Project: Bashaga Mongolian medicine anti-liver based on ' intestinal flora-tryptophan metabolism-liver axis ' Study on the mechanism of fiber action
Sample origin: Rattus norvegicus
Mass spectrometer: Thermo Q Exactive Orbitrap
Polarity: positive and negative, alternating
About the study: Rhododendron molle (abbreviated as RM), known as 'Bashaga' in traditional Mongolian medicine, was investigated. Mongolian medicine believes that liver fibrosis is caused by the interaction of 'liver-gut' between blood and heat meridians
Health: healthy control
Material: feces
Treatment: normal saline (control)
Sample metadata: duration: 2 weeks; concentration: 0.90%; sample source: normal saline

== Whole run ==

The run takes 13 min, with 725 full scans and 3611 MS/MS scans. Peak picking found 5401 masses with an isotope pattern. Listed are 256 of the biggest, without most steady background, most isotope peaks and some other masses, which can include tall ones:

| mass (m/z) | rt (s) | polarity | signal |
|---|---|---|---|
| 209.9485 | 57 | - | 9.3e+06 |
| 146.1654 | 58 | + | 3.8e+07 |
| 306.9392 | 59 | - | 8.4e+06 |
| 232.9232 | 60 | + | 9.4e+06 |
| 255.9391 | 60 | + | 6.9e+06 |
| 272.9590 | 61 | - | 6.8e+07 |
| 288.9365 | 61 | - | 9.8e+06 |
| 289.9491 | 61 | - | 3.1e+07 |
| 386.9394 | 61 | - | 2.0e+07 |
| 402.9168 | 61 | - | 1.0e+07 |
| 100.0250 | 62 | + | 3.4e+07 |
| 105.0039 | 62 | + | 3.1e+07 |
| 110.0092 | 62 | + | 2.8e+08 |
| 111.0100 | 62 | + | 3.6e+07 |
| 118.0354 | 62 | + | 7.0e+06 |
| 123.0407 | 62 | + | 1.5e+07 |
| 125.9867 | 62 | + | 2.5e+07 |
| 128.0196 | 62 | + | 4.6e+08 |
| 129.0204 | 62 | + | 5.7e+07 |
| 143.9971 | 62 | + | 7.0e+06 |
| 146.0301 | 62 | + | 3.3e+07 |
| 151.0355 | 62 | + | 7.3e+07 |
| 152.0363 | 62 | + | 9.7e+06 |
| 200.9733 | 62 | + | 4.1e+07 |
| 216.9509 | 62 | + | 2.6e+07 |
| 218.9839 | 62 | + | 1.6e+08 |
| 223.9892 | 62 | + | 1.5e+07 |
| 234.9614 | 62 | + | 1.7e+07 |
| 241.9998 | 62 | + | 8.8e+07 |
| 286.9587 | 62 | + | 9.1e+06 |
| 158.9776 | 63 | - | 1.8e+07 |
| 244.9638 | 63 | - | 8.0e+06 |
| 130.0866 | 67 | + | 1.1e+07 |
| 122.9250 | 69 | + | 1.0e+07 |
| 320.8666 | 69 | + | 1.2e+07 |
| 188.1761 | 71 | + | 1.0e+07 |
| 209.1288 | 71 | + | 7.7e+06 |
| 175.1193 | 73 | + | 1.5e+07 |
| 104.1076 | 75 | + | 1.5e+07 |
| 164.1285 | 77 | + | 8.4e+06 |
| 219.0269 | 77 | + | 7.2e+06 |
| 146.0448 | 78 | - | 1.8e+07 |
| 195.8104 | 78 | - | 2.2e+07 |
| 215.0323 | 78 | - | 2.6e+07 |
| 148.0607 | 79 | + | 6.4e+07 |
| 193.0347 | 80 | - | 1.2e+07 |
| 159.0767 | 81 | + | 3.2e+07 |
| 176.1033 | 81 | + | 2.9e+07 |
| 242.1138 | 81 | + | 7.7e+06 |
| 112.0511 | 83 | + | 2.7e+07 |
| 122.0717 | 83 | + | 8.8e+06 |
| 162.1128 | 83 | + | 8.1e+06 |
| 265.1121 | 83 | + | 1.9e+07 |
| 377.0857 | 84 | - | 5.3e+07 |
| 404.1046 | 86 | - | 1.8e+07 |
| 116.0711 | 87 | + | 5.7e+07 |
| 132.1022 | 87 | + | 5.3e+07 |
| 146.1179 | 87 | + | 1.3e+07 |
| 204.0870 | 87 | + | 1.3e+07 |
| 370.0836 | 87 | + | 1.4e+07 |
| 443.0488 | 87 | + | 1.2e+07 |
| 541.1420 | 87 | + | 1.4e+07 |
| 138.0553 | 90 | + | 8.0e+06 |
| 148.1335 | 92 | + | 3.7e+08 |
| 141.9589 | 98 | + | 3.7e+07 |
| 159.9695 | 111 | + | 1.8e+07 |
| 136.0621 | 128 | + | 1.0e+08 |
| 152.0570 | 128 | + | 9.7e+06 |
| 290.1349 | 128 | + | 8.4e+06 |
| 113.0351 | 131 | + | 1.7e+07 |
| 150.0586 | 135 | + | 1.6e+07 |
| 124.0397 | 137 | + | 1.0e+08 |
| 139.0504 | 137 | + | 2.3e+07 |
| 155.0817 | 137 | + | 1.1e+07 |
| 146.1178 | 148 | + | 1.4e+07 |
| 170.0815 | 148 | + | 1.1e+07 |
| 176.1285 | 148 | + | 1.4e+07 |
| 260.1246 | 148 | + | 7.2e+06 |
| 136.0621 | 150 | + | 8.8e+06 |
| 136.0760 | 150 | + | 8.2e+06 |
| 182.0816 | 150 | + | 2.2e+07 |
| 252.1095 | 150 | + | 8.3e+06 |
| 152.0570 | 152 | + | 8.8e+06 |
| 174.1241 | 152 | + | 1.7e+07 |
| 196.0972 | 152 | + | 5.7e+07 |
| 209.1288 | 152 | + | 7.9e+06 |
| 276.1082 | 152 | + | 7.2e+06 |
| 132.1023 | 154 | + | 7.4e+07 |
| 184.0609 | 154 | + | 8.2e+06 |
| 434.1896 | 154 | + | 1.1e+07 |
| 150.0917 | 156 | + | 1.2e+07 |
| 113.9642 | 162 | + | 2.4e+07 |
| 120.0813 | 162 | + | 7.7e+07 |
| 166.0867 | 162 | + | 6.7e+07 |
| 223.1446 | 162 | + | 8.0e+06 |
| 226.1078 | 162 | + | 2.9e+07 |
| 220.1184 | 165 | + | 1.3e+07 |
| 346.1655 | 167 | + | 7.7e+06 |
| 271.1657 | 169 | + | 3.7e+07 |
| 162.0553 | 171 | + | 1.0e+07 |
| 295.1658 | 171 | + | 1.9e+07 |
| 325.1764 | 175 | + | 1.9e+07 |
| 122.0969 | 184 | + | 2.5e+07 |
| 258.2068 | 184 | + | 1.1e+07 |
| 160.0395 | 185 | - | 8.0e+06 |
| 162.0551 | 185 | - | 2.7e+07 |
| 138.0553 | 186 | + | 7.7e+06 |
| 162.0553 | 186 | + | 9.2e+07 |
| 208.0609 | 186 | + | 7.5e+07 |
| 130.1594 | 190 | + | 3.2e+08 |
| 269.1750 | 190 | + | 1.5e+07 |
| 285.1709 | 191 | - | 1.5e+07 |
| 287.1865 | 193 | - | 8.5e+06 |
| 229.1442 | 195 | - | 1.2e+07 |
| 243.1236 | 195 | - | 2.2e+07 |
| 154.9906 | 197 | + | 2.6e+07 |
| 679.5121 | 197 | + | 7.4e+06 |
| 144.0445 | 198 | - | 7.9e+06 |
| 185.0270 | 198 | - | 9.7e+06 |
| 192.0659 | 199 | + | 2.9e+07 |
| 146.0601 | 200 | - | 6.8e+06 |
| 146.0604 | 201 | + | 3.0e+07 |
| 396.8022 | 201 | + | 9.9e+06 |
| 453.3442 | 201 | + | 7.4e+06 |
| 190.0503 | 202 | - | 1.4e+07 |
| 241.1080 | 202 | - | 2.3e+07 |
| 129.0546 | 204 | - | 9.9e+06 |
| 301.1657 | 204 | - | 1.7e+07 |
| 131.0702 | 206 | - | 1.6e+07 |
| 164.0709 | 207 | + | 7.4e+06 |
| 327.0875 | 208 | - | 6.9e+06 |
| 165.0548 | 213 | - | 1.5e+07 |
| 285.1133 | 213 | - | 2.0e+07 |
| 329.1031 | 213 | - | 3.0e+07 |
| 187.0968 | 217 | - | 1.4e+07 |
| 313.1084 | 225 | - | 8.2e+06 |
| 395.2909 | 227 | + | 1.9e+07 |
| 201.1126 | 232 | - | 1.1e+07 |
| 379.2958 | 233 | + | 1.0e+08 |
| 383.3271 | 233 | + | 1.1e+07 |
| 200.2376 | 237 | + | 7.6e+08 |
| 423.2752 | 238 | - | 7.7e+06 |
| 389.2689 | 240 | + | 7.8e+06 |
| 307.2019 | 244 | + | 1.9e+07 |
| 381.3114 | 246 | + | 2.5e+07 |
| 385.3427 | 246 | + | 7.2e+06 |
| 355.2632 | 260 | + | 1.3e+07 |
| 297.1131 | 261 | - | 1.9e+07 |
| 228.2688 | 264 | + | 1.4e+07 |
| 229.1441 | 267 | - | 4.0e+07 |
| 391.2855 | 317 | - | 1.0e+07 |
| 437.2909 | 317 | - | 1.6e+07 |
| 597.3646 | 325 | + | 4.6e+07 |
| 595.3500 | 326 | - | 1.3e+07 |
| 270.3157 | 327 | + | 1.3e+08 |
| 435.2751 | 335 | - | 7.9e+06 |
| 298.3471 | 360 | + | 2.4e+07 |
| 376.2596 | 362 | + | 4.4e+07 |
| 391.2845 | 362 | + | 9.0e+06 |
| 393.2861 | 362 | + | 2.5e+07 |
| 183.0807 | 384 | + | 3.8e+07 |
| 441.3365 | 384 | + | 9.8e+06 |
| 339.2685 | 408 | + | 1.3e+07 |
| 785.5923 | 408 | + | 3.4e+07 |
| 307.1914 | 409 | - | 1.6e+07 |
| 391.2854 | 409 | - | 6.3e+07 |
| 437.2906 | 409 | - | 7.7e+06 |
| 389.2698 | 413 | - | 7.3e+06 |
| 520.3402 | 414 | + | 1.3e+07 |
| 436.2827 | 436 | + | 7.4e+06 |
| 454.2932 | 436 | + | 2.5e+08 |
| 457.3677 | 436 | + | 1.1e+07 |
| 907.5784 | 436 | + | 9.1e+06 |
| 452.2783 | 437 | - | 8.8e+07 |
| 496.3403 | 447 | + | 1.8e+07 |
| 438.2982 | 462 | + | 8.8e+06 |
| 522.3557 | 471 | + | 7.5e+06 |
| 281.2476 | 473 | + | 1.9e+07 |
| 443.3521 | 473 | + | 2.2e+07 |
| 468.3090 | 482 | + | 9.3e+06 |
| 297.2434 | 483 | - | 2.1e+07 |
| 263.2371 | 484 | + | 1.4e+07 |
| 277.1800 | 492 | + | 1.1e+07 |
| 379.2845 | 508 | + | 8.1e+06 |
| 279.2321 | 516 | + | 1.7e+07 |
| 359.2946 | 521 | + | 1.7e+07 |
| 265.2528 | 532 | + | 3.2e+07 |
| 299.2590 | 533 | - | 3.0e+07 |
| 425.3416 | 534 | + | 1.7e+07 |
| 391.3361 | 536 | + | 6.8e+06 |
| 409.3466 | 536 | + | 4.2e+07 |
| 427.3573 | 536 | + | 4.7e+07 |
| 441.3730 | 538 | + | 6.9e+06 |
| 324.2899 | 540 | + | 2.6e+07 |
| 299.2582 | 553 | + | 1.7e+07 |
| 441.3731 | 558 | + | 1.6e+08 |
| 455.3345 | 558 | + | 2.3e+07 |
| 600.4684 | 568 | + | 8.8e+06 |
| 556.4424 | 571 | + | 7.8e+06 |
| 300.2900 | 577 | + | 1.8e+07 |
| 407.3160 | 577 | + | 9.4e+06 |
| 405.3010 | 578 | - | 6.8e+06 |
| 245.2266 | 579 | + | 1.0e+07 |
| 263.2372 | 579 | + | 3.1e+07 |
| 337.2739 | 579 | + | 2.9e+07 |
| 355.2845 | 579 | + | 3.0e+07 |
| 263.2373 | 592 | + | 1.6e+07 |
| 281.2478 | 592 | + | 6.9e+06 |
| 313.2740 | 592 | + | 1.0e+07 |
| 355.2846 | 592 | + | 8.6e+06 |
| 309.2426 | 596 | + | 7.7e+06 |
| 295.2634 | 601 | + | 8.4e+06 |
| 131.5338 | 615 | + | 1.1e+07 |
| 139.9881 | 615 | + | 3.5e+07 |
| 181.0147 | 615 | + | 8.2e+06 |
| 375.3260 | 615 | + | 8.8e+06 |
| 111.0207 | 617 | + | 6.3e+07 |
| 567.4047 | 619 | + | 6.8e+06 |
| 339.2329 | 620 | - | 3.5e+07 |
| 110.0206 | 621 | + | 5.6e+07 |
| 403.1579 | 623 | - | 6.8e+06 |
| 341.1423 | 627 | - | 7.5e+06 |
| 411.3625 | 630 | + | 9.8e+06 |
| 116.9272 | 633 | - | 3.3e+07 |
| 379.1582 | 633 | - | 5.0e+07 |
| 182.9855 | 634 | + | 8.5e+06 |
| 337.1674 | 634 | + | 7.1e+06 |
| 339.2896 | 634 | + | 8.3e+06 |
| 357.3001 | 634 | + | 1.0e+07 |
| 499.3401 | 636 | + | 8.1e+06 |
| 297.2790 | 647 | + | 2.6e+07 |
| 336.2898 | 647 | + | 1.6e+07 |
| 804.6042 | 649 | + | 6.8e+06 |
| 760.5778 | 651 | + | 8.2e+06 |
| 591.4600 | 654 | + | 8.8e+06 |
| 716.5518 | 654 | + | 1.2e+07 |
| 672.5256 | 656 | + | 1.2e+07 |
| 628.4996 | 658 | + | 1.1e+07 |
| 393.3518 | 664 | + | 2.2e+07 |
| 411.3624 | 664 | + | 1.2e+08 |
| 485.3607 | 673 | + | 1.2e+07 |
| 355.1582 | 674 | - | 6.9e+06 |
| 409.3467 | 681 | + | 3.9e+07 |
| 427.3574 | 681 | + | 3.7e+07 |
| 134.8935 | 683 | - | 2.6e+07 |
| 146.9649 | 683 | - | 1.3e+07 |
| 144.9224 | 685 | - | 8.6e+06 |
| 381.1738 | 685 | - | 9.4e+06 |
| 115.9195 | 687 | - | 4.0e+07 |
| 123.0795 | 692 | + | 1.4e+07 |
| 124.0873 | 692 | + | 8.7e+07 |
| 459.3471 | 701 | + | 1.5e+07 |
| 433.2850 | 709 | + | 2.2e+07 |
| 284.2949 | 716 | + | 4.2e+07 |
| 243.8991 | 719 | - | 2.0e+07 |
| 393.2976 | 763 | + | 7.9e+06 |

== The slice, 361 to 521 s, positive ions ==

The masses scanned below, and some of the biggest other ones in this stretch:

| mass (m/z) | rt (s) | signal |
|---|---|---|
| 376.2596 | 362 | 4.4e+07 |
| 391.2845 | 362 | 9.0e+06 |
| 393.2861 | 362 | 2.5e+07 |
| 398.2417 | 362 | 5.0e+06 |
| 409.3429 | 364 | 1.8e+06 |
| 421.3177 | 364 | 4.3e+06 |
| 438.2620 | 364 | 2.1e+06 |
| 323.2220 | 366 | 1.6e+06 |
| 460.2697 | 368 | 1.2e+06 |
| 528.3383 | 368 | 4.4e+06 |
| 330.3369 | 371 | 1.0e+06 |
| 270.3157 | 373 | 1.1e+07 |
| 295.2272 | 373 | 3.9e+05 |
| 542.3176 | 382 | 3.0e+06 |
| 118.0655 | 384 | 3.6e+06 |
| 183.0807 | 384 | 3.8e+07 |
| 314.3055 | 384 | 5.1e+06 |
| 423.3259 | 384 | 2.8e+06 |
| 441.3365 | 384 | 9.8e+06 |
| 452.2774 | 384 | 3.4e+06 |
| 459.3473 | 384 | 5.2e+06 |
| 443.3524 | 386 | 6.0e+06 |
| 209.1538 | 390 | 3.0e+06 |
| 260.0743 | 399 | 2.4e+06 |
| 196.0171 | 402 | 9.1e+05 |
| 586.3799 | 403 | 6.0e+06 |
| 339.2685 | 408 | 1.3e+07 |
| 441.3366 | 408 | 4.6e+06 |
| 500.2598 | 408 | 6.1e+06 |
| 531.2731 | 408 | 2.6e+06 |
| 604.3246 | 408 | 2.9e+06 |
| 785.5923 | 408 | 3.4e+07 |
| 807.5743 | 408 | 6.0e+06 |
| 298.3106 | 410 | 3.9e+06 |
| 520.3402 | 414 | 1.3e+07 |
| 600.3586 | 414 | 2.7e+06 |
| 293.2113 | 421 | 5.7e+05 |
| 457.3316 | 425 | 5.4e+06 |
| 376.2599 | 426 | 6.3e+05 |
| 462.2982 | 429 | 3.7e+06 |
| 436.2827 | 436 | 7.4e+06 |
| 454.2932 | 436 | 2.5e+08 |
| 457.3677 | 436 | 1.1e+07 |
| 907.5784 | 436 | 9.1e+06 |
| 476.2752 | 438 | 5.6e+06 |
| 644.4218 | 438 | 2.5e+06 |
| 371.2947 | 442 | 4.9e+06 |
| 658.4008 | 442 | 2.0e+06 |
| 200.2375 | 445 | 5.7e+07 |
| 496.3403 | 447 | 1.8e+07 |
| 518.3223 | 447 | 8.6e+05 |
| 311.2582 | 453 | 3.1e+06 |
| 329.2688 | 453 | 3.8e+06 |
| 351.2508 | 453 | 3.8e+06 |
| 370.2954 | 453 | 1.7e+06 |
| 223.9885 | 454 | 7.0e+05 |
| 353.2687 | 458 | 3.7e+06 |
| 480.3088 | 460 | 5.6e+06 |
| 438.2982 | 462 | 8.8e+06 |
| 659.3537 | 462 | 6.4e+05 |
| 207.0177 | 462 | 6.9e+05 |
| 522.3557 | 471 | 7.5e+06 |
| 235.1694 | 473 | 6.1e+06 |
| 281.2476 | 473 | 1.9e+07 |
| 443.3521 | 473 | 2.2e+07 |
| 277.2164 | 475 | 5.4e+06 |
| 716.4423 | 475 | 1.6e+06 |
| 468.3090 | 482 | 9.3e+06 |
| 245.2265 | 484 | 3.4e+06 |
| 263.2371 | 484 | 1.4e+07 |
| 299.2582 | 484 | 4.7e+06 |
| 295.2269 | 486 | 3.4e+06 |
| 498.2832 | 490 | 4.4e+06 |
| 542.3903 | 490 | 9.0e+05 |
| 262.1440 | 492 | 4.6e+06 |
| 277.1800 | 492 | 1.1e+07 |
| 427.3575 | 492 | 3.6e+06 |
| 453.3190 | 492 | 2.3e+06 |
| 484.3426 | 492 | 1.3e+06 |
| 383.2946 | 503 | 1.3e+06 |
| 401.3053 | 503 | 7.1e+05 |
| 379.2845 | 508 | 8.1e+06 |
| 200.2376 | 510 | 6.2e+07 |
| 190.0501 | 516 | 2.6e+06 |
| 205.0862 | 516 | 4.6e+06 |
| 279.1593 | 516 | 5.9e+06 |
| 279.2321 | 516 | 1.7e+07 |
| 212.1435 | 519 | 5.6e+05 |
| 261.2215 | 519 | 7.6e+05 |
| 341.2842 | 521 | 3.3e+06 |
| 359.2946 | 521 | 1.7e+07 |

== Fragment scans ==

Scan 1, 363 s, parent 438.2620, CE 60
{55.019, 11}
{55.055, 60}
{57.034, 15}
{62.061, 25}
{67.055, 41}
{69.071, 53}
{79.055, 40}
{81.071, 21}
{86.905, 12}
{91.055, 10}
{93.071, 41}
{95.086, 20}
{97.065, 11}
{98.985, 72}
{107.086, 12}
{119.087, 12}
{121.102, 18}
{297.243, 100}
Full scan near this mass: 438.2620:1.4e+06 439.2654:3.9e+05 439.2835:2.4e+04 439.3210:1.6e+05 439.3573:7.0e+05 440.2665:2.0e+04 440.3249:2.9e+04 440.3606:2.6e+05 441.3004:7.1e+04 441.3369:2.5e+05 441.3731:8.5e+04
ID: Fragment formulas: 98.985 H4O4P+, 69.071 C5H9+, 55.055 C4H7+. LPE 15:1, C20H40NO7P, [M+H]+; lysophosphatidylethanolamine by its class-specific fragments. Double-bond position and branching are not determined.

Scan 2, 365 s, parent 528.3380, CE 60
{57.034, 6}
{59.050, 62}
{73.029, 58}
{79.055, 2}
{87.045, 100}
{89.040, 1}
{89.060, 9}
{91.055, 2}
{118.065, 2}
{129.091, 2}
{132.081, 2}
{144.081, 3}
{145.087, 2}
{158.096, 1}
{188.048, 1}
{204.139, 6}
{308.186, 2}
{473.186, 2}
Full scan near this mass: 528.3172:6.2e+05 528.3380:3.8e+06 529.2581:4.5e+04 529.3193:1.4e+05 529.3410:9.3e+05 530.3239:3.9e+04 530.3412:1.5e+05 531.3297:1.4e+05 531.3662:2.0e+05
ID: Fragments: 87.045 C4H7O2+, 73.029 C3H5O2+, 59.050 C3H7O+. C24H50NO11+; most likely C24H46O11 as [M+NH4]+. No structure assigned.

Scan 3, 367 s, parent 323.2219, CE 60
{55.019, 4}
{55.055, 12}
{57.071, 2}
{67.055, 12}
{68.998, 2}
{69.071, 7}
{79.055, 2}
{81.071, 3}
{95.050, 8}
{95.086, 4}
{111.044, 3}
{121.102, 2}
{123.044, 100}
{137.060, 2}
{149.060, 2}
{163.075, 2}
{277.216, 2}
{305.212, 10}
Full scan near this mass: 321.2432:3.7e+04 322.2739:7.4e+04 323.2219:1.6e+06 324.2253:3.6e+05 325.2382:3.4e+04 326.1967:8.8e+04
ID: Fragment formulas: 305.212 C19H29O3+, 123.044 C7H7O2+, 67.055 C5H7+, 55.055 C4H7+. C19H31O4+; most likely C19H30O4 as [M+H]+. No structure assigned.
Possible structures for C19H30O4 [M+H]+ (probability): O=C(O)CCCCCCCCCCCCc1cc(O)cc(O)c1 (in silico) (0.17); other (0.83)

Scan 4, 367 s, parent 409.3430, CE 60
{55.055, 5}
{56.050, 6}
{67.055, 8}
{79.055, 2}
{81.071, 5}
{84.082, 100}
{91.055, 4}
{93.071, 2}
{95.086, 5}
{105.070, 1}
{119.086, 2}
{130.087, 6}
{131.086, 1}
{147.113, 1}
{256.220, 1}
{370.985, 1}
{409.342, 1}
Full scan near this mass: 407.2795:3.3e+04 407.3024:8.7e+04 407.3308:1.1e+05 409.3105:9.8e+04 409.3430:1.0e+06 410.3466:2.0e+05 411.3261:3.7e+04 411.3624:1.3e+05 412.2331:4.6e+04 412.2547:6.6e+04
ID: Assigned ions: 130.087 C6H12NO2+, 84.082 C5H10N+, 81.071 C6H9+, 67.055 C5H7+, 56.050 C3H6N+, 55.055 C4H7+. C24H45N2O3+; most likely C24H44N2O3 as [M+H]+. No structure assigned. Class: Carboxylic acids and derivatives.

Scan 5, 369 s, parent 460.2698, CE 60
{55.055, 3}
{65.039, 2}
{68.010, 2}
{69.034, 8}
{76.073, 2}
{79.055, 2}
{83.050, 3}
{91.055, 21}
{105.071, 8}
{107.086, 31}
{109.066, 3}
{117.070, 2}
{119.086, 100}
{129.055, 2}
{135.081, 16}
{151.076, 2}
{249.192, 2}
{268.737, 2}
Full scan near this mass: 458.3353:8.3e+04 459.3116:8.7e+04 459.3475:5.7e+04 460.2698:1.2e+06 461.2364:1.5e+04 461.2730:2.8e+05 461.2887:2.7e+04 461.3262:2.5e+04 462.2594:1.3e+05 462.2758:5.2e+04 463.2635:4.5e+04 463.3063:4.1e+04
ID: Assigned ions: 119.086 C9H11+, 107.086 C8H11+, 91.055 C7H7+. Level 4: C26H38NO6+.

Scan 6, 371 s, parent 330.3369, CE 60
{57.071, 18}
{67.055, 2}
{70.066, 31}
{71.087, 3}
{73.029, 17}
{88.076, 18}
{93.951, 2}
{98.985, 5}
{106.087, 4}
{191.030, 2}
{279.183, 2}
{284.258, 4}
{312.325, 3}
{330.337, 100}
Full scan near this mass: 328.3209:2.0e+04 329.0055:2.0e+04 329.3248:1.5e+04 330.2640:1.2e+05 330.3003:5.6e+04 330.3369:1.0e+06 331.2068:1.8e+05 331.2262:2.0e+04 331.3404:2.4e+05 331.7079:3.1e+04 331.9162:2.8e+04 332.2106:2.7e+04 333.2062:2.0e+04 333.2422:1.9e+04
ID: Fragments: 73.029 C3H5O2+, 71.087 C5H11+, 67.055 C5H7+, 57.071 C4H9+. The ion is C20H44NO2+.

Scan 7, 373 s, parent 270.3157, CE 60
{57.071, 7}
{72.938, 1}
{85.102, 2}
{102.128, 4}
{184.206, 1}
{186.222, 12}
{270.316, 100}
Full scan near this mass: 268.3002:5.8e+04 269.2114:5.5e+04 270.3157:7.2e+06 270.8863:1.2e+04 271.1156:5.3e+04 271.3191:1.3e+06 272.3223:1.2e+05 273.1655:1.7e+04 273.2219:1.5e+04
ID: Assigned ions: 186.222 C12H28N+, 102.128 C6H16N+, 57.071 C4H9+. The ion is C18H40N+. Class: Organonitrogen compounds.

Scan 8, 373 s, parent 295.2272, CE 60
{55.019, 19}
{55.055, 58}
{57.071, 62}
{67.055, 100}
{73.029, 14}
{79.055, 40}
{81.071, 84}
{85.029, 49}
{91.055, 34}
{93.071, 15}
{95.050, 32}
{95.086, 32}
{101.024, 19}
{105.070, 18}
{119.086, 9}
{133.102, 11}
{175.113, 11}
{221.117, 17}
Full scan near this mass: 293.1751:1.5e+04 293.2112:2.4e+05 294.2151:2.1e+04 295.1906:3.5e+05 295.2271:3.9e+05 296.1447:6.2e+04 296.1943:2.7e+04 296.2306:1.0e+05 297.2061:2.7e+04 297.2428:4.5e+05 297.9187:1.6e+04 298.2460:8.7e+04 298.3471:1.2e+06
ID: Peaks explained: 81.071 C6H9+, 67.055 C5H7+, 57.071 C4H9+, 55.055 C4H7+. The ion is C18H31O3+.

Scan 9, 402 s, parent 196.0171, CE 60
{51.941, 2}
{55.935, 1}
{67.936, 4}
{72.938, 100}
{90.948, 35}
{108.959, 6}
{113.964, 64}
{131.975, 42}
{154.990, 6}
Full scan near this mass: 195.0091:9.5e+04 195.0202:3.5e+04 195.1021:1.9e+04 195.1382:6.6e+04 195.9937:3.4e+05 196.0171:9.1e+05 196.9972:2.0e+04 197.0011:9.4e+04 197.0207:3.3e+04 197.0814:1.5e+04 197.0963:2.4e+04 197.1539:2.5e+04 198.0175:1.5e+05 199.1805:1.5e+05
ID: Likely inorganic or metal-containing ion.

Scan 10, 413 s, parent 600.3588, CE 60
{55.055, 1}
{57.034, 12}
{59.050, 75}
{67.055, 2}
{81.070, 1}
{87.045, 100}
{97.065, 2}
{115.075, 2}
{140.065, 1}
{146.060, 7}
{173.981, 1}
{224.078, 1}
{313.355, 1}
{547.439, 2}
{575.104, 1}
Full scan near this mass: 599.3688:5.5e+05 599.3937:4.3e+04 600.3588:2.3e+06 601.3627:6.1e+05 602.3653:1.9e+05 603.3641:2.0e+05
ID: Candidate ion formulas, none certain: C27H54NO13+, score 0.73. The first would be C27H50O13 as [M+NH4]+. Assuming C27H54NO13+: peaks explained: 87.045 C4H7O2+, 59.050 C3H7O+. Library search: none.

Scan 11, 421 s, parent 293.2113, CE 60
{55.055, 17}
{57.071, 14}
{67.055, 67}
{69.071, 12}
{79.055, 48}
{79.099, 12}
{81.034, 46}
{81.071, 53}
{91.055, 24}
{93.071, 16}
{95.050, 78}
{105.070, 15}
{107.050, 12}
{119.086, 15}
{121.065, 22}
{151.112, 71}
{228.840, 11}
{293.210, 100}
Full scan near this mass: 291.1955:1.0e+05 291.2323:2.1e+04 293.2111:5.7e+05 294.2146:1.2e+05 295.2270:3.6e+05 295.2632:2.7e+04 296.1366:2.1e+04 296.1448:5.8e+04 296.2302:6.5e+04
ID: Low-mass fragments fit 95.050 C6H7O+, 81.071 C6H9+, 81.034 C5H5O+, 79.055 C6H7+, 67.055 C5H7+. Formula: undetermined. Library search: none.

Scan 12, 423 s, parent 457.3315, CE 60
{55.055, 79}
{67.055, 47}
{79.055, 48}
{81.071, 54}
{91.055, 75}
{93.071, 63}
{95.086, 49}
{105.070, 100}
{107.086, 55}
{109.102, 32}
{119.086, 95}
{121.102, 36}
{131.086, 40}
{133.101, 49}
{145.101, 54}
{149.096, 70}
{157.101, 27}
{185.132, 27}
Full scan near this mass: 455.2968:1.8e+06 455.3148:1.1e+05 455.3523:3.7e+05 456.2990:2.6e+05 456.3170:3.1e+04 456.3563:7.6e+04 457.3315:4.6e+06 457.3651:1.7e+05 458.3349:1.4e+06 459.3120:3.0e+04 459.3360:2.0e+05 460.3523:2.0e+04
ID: Fragments: 119.086 C9H11+, 105.070 C8H9+, 55.055 C4H7+. C29H45O4+; most likely C29H44O4 as [M+H]+. No structure assigned.
Possible structures for C29H44O4 [M+H]+ (probability): 30-Norhederagenin, C=C1CCC2(C(=O)O)CCC3(C)C(=CCC4C5(C)CCC(O)C(C)(CO)C5CCC43C)C2C1 (0.09); CC1=C2C3=CCC4C5(C)CC(O)C(O)C(C)C5CCC4(C)C3(C)CCC2(C(=O)O)CCC1C (0.04); other (0.87)

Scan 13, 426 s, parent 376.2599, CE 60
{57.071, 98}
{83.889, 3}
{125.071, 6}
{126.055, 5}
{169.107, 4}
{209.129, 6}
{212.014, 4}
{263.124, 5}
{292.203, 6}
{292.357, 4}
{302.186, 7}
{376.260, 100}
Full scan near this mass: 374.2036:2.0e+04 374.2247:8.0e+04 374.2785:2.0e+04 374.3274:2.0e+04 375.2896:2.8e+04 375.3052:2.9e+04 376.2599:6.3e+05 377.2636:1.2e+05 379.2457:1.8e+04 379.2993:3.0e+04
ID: Assigned ions: 292.203 C16H26N3O2+, 209.129 C11H17N2O2+, 125.071 C6H9N2O+, 57.071 C4H9+. Tentatively CC(C)(C)C(=O)Nc1cc(NC(=O)C(C)(C)C)cc(NC(=O)C(C)(C)C)c1 or a related isomer (C21H33N3O3, [M+H]+).
Possible structures for C21H33N3O3 [M+H]+ (probability): CC(C)(C)C(=O)Nc1cc(NC(=O)C(C)(C)C)cc(NC(=O)C(C)(C)C)c1 (0.38); CC(C)CC(=O)Nc1cc(NC(=O)C(C)(C)C)cc(NC(=O)C(C)(C)C)c1 (0.07); CC(C)(C)C(=O)Nc1cccc(NC(=O)C(C)(C)C)c1NC(=O)C(C)(C)C (0.03); CC(C)(C)C(=O)Nc1ccc(NC(=O)C(C)(C)C)c(NC(=O)C(C)(C)C)c1 (0.03); other (0.49)

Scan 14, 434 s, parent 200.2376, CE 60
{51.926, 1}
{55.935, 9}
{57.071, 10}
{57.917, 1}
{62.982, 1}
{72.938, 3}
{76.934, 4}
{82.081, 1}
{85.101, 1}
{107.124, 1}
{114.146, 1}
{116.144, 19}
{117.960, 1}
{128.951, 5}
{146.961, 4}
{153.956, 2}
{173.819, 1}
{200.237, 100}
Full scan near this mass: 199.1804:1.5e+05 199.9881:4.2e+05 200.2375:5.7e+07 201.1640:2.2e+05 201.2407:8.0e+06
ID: The ion is C13H30N+. A better scan would help confirm this.

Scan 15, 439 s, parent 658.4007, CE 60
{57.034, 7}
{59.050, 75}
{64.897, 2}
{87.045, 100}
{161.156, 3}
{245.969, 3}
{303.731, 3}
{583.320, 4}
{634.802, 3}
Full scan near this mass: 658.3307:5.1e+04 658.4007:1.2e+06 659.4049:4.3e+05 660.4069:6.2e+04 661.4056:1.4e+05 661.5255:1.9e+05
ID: Low-mass fragments fit 87.045 C4H7O2+, 57.034 C3H5O+. Formula: undetermined. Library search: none.

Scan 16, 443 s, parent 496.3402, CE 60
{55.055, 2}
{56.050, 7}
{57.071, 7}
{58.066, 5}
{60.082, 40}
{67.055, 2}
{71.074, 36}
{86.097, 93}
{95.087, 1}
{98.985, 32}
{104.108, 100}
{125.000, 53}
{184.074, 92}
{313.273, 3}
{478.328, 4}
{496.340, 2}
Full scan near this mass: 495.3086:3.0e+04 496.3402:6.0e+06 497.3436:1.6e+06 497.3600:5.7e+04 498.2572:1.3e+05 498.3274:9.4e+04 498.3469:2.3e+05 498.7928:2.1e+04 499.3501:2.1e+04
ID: Assigned product ions: 184.074 C5H15NO4P+, 125.000 C2H6O4P+, 104.108 C5H14NO+, 86.097 C5H12N+. Fragments are those of a lysophosphatidylcholine. Mass fits LPC 16:0, C24H50NO7P, as [M+H]+. Branching and the place of the chain on the backbone are not determined.

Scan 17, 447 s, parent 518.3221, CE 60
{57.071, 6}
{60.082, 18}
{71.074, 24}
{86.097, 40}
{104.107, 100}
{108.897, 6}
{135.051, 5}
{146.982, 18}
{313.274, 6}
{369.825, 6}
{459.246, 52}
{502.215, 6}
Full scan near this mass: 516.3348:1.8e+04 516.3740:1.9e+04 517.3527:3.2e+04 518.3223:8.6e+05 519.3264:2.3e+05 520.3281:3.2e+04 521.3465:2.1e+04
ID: Comes out with scan 16, and the two masses fit one molecule, C24H50NO7P, as [M+H]+ there and [M+Na]+ here. Assigned product ions: 146.982 C2H5NaO4P+, 104.107 C5H14NO+, 86.097 C5H12N+, 60.082 C3H10N+, 57.071 C4H9+. Probably LPC 16:0, C24H50NO7P, as [M+Na]+.

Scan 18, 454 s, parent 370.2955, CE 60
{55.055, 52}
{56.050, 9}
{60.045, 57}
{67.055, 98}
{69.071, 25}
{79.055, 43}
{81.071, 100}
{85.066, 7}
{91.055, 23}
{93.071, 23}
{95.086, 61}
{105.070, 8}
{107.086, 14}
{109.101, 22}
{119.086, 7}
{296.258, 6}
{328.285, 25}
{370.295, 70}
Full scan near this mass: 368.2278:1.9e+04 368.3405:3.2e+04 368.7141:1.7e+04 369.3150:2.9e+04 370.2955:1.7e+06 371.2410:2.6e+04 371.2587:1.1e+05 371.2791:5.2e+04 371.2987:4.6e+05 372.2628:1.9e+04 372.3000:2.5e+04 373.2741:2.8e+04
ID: Mass differences fit C2H2O to 328.285. Fragments: 81.071 C6H9+, 67.055 C5H7+. Best ion formula, uncertain: C21H40NO4+.

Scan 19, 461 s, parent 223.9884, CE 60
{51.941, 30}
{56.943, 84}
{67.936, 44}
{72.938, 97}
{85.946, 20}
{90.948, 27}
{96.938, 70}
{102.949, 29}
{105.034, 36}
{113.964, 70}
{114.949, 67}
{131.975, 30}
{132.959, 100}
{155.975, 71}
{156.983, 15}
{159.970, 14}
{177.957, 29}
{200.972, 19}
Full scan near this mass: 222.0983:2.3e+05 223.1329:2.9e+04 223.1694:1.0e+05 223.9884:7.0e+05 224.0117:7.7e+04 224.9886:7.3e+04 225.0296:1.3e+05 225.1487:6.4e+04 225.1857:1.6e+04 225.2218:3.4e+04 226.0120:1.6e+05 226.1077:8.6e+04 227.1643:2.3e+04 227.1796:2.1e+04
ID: Likely inorganic or metal-containing ion.

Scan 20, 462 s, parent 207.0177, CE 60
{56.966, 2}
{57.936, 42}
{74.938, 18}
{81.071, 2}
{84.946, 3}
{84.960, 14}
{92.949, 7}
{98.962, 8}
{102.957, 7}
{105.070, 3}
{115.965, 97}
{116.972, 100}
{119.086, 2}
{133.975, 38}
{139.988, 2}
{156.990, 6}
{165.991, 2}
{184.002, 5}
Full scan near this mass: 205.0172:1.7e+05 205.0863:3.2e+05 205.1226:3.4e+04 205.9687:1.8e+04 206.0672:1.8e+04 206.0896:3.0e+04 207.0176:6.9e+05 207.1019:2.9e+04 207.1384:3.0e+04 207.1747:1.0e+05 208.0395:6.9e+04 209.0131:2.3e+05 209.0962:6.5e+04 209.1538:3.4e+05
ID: Likely inorganic or metal-containing ion.

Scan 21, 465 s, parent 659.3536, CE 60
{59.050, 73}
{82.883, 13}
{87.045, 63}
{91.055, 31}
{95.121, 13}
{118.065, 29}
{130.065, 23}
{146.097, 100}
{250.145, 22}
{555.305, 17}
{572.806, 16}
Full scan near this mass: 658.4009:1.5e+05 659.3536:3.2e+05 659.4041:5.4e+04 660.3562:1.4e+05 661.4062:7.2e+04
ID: Low-mass fragments fit 118.065 C8H8N+, 91.055 C7H7+, 87.045 C4H7O2+, 59.050 C3H7O+. Commonly read as 91.055 (benzyl or tropylium), though other structures fit. Formula: undetermined. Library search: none.

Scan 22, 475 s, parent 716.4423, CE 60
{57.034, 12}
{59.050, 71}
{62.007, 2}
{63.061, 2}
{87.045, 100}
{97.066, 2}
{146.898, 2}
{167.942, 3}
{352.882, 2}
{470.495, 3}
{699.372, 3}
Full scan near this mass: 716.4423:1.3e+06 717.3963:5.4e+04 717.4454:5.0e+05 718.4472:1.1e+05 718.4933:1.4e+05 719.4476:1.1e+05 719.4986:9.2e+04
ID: Low-mass fragments fit 87.045 C4H7O2+, 59.050 C3H7O+, 57.034 C3H5O+. Candidate ion formulas, none certain: C33H66NO15+, score 0.39. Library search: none.

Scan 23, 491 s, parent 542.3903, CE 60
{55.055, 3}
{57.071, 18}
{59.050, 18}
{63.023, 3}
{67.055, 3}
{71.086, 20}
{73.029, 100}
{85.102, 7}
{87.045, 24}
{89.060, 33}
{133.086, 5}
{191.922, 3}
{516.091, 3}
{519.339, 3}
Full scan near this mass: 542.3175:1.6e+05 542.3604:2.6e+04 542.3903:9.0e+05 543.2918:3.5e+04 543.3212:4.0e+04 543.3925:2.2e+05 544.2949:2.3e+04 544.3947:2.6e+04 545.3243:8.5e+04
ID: Best ion formula, uncertain: C26H56NO10+. The call may need more than this one scan.
Possible structures for C26H52O10 [M+NH4]+ (probability): CC(=O)OCC(C)OCC(C)OCC(C)OCC(C)OCC(C)OCC(C)OCC(C)OCC(C)O (in silico) (0.09); CC(=O)OCCCOCCCOCCCOCCCOCCCOCCCOCCCOCCCO (0.05); other (0.86)

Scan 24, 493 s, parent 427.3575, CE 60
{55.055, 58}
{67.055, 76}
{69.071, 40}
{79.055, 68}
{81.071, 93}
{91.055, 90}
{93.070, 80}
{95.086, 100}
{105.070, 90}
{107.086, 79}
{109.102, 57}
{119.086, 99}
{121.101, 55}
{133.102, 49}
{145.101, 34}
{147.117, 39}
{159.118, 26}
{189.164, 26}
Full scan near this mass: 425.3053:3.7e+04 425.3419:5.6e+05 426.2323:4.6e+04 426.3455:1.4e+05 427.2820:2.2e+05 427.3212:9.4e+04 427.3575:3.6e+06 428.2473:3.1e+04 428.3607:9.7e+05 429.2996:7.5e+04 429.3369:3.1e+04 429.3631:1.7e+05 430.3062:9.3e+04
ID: Fragments: 119.086 C9H11+, 95.086 C7H11+. The ion is C29H47O2+.

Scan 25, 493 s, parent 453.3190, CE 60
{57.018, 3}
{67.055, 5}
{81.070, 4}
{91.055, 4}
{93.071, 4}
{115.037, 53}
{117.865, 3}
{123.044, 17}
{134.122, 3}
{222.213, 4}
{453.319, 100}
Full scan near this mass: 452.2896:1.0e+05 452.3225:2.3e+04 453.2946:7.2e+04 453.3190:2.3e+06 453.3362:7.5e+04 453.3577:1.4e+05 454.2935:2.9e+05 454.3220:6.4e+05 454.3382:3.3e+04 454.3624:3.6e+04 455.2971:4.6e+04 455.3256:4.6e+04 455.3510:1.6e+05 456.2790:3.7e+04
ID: Fragments: 123.044 C7H7O2+, 115.037 C3H8NaO3+. C24H46NaO6+; most likely C24H46O6 as [M+Na]+. No structure assigned.

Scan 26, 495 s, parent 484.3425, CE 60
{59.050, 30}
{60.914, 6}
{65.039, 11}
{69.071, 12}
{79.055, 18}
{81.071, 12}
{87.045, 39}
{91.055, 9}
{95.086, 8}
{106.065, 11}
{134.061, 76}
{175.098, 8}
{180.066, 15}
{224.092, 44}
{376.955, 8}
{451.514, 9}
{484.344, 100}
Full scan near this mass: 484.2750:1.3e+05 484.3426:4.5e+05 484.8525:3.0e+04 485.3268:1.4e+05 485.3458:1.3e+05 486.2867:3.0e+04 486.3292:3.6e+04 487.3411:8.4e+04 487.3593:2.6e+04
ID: Fragments: 224.092 C11H14NO4+, 134.061 C8H8NO+, 87.045 C4H7O2+. Best ion formula, uncertain: C30H46NO4+.

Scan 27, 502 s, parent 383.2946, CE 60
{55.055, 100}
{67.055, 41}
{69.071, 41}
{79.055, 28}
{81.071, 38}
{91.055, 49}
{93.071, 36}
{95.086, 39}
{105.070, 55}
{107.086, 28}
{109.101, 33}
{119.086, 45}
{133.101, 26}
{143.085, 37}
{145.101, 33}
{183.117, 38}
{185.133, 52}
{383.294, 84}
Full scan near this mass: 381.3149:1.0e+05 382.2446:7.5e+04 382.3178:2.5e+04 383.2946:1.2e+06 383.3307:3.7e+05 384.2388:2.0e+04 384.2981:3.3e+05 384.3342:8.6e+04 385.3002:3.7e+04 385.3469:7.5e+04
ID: Assigned ions: 185.133 C14H17+, 119.086 C9H11+, 105.070 C8H9+, 91.055 C7H7+, 67.055 C5H7+, 55.055 C4H7+. The ion is C26H39O2+. Class: Steroids and steroid derivatives.
Possible structures (probability): CC(CCC(=O)O)C1CC=C2C3=C(CCC21C)C1(C)CCC(O)C(C)(C)C1CC3 as [M+H-H2O]+ (0.26); CC=C1C(O)C2C(CCC3(C)C(C(C)CCC(=O)O)CCC23)C2(C)CCC(O)CC12 as [M+H-2H2O]+ (0.04); other (0.70)

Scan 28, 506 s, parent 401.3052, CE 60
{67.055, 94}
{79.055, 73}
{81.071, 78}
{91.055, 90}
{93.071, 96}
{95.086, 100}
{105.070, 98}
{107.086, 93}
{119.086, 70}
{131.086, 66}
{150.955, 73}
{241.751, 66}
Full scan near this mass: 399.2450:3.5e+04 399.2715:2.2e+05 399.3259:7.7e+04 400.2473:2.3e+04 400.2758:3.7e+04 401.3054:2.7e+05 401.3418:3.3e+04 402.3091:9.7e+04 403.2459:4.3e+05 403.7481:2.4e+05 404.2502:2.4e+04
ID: The ion is C26H41O3+.

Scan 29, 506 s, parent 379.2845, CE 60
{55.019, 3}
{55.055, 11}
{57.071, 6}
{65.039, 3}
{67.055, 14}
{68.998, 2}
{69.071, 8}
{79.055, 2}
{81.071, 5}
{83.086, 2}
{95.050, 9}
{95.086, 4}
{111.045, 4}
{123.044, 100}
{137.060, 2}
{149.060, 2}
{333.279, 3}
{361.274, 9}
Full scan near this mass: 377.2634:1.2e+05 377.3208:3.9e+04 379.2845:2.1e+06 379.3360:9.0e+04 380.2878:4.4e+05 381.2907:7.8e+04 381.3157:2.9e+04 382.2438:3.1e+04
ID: The ion is C23H39O4+.

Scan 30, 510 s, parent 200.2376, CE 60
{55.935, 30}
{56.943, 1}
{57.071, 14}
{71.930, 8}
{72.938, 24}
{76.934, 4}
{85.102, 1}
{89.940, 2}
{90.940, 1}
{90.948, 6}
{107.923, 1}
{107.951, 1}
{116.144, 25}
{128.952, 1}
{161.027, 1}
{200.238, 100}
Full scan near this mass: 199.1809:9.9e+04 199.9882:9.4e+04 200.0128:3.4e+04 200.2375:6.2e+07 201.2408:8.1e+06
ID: The ion is C13H30N+. A better scan would help confirm this.

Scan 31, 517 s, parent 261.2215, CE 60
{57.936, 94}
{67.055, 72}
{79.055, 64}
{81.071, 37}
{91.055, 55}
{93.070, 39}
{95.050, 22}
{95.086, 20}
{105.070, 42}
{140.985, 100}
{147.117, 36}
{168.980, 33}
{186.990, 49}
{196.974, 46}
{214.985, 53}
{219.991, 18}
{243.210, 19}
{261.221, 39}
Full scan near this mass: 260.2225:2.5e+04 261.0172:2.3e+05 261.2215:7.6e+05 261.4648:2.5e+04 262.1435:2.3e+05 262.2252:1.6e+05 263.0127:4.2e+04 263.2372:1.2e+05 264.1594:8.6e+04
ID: Best ion formula, uncertain: C18H29O+.

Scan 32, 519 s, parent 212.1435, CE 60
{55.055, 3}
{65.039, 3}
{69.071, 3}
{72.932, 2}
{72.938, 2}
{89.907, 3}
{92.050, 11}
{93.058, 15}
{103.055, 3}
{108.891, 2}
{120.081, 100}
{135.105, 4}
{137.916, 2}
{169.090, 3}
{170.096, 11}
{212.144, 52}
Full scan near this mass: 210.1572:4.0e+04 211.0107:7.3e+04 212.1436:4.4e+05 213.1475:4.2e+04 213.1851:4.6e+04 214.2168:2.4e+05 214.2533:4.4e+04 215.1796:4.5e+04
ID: Mass differences fit C3H6 to 170.096. Assigned ions: 120.081 C8H10N+, 92.050 C6H6N+. Tentatively N-phenyl-4-propan-2-ylaniline, CC(C)c1ccc(Nc2ccccc2)cc1 (C15H17N, [M+H]+). Class: Benzene and substituted derivatives.
Possible structures for C15H17N [M+H]+ (probability): N-phenyl-4-propan-2-ylaniline, CC(C)c1ccc(Nc2ccccc2)cc1 (0.66); other (0.34)

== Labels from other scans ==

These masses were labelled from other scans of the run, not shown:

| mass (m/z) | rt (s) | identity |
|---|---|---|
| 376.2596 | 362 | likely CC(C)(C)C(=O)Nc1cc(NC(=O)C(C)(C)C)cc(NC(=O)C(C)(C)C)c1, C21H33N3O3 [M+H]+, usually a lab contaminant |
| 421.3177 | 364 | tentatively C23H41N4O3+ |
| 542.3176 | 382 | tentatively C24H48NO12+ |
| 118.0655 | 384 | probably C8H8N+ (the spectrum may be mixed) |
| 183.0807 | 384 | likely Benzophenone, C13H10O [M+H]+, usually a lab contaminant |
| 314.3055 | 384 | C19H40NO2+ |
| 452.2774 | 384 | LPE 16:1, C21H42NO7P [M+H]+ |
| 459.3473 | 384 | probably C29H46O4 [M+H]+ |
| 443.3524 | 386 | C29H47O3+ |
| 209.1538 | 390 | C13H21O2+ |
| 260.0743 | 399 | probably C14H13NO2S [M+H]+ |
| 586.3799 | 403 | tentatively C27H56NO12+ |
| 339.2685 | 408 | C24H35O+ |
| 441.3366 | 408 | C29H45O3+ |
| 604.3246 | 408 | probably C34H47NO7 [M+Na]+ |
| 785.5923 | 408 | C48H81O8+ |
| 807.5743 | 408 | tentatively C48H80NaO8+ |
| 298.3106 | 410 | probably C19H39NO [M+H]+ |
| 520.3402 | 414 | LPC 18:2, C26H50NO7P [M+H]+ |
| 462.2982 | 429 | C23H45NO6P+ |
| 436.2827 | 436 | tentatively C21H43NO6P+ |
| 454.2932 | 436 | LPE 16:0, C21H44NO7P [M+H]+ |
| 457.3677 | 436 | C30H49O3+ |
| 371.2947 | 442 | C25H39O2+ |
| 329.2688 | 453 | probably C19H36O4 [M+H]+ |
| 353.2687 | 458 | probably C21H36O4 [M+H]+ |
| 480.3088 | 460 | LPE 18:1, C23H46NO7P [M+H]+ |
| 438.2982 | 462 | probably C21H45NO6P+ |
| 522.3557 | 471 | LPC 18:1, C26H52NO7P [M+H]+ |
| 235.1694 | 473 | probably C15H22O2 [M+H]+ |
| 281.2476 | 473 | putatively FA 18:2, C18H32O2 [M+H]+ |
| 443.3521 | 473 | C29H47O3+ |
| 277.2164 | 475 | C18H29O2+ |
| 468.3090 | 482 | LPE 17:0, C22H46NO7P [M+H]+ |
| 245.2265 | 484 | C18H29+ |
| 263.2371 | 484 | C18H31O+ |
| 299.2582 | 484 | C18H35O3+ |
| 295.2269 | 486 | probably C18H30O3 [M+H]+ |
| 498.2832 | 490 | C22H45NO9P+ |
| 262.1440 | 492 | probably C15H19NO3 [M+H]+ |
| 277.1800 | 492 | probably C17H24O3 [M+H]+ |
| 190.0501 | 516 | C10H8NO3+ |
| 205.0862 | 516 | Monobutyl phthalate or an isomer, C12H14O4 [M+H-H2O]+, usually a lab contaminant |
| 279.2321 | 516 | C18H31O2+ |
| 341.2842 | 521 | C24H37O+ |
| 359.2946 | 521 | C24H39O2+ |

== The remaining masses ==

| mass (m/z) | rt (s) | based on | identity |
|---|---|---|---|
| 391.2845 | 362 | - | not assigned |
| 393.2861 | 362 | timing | probably [M+NH4]+ of the molecule that gives 376.2596 (C21H33N3O3), usually a lab contaminant |
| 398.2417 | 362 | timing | probably [M+Na]+ of the molecule that gives 376.2596 (C21H33N3O3), usually a lab contaminant |
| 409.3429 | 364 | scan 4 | probably C24H44N2O3 [M+H]+ |
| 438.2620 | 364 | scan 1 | LPE 15:1, C20H40NO7P [M+H]+ |
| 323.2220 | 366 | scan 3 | probably C19H30O4 [M+H]+ |
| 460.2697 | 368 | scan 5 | C26H38NO6+ |
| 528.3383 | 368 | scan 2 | probably C24H46O11 [M+NH4]+ |
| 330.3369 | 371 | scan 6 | C20H44NO2+ |
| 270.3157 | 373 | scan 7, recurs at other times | C18H40N+ (perhaps background, or a peak's tail) |
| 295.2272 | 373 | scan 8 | C18H31O3+ |
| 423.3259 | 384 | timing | probably [M+H-2H2O]+ of the molecule that gives 459.3473 (C29H46O4) |
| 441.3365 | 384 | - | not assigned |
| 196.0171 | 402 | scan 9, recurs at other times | probably an inorganic or metal-containing ion (perhaps background, or a peak's tail) |
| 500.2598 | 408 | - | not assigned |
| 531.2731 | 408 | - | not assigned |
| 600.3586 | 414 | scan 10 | not assigned |
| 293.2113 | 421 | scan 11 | not assigned |
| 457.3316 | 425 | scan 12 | probably C29H44O4 [M+H]+ |
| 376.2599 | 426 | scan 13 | tentatively CC(C)(C)C(=O)Nc1cc(NC(=O)C(C)(C)C)cc(NC(=O)C(C)(C)C)c1 or an isomer, C21H33N3O3 [M+H]+, usually a lab contaminant |
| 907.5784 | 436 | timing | probably [2M+H]+ of the molecule that gives 454.2932 (LPE 16:0) |
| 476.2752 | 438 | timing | probably [M+Na]+ of the molecule that gives 454.2932 (LPE 16:0) |
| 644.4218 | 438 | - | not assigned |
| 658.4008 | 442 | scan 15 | not assigned |
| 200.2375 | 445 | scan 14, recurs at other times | probably C13H30N+ (perhaps background, or a peak's tail) |
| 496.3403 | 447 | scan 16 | LPC 16:0, C24H50NO7P [M+H]+ |
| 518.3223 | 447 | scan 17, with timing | probably [M+Na]+ of the molecule that gives 496.3403 (LPC 16:0) |
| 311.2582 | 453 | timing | probably [M+H-H2O]+ of the molecule that gives 329.2688 (C19H36O4) |
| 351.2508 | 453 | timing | probably [M+Na]+ of the molecule that gives 329.2688 (C19H36O4) |
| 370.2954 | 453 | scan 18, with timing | probably [M+NH4]+ of the molecule that gives 353.2687 (C21H36O4) |
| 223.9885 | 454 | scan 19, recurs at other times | probably an inorganic or metal-containing ion (perhaps background, or a peak's tail) |
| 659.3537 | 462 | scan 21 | not assigned |
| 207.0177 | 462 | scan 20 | probably an inorganic or metal-containing ion |
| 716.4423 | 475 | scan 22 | not assigned |
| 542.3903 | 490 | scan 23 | tentatively C26H56NO10+ |
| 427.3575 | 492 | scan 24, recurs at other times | C29H47O2+ (perhaps background, or a peak's tail) |
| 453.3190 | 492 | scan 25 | probably C24H46O6 [M+Na]+ |
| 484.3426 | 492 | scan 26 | tentatively C30H46NO4+ |
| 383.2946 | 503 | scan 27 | C26H39O2+ |
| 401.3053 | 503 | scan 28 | C26H41O3+ |
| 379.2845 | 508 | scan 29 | C23H39O4+ |
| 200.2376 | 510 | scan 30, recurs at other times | probably C13H30N+ (perhaps background, or a peak's tail) |
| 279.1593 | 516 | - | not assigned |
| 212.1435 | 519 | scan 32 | tentatively N-phenyl-4-propan-2-ylaniline, C15H17N [M+H]+, usually a lab contaminant |
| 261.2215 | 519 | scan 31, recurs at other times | tentatively C18H29O+ (perhaps background, or a peak's tail) |

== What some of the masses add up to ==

- At 362 s, 3 masses probably come from one molecule, likely CC(C)(C)C(=O)Nc1cc(NC(=O)C(C)(C)C)cc(NC(=O)C(C)(C)C)c1 (C21H33N3O3), usually a lab contaminant: 376.2596 [M+H]+, 398.2417 [M+Na]+ and 393.2861 [M+NH4]+.
- At 384 s, 2 masses probably come from one molecule, C29H46O4: 459.3473 [M+H]+ and 423.3259 [M+H-2H2O]+.
- At 436 s, 3 masses probably come from one molecule, LPE 16:0 (C21H44NO7P): 454.2932 [M+H]+, 476.2752 [M+Na]+ and 907.5784 [2M+H]+.
- At 447 s, 2 masses probably come from one molecule, LPC 16:0 (C24H50NO7P): 496.3403 [M+H]+ and 518.3223 [M+Na]+.
- At 453 s, 3 masses probably come from one molecule, C19H36O4: 329.2688 [M+H]+, 351.2508 [M+Na]+ and 311.2582 [M+H-H2O]+.
- At 458 s, 2 masses probably come from one molecule, C21H36O4: 353.2687 [M+H]+ and 370.2954 [M+NH4]+.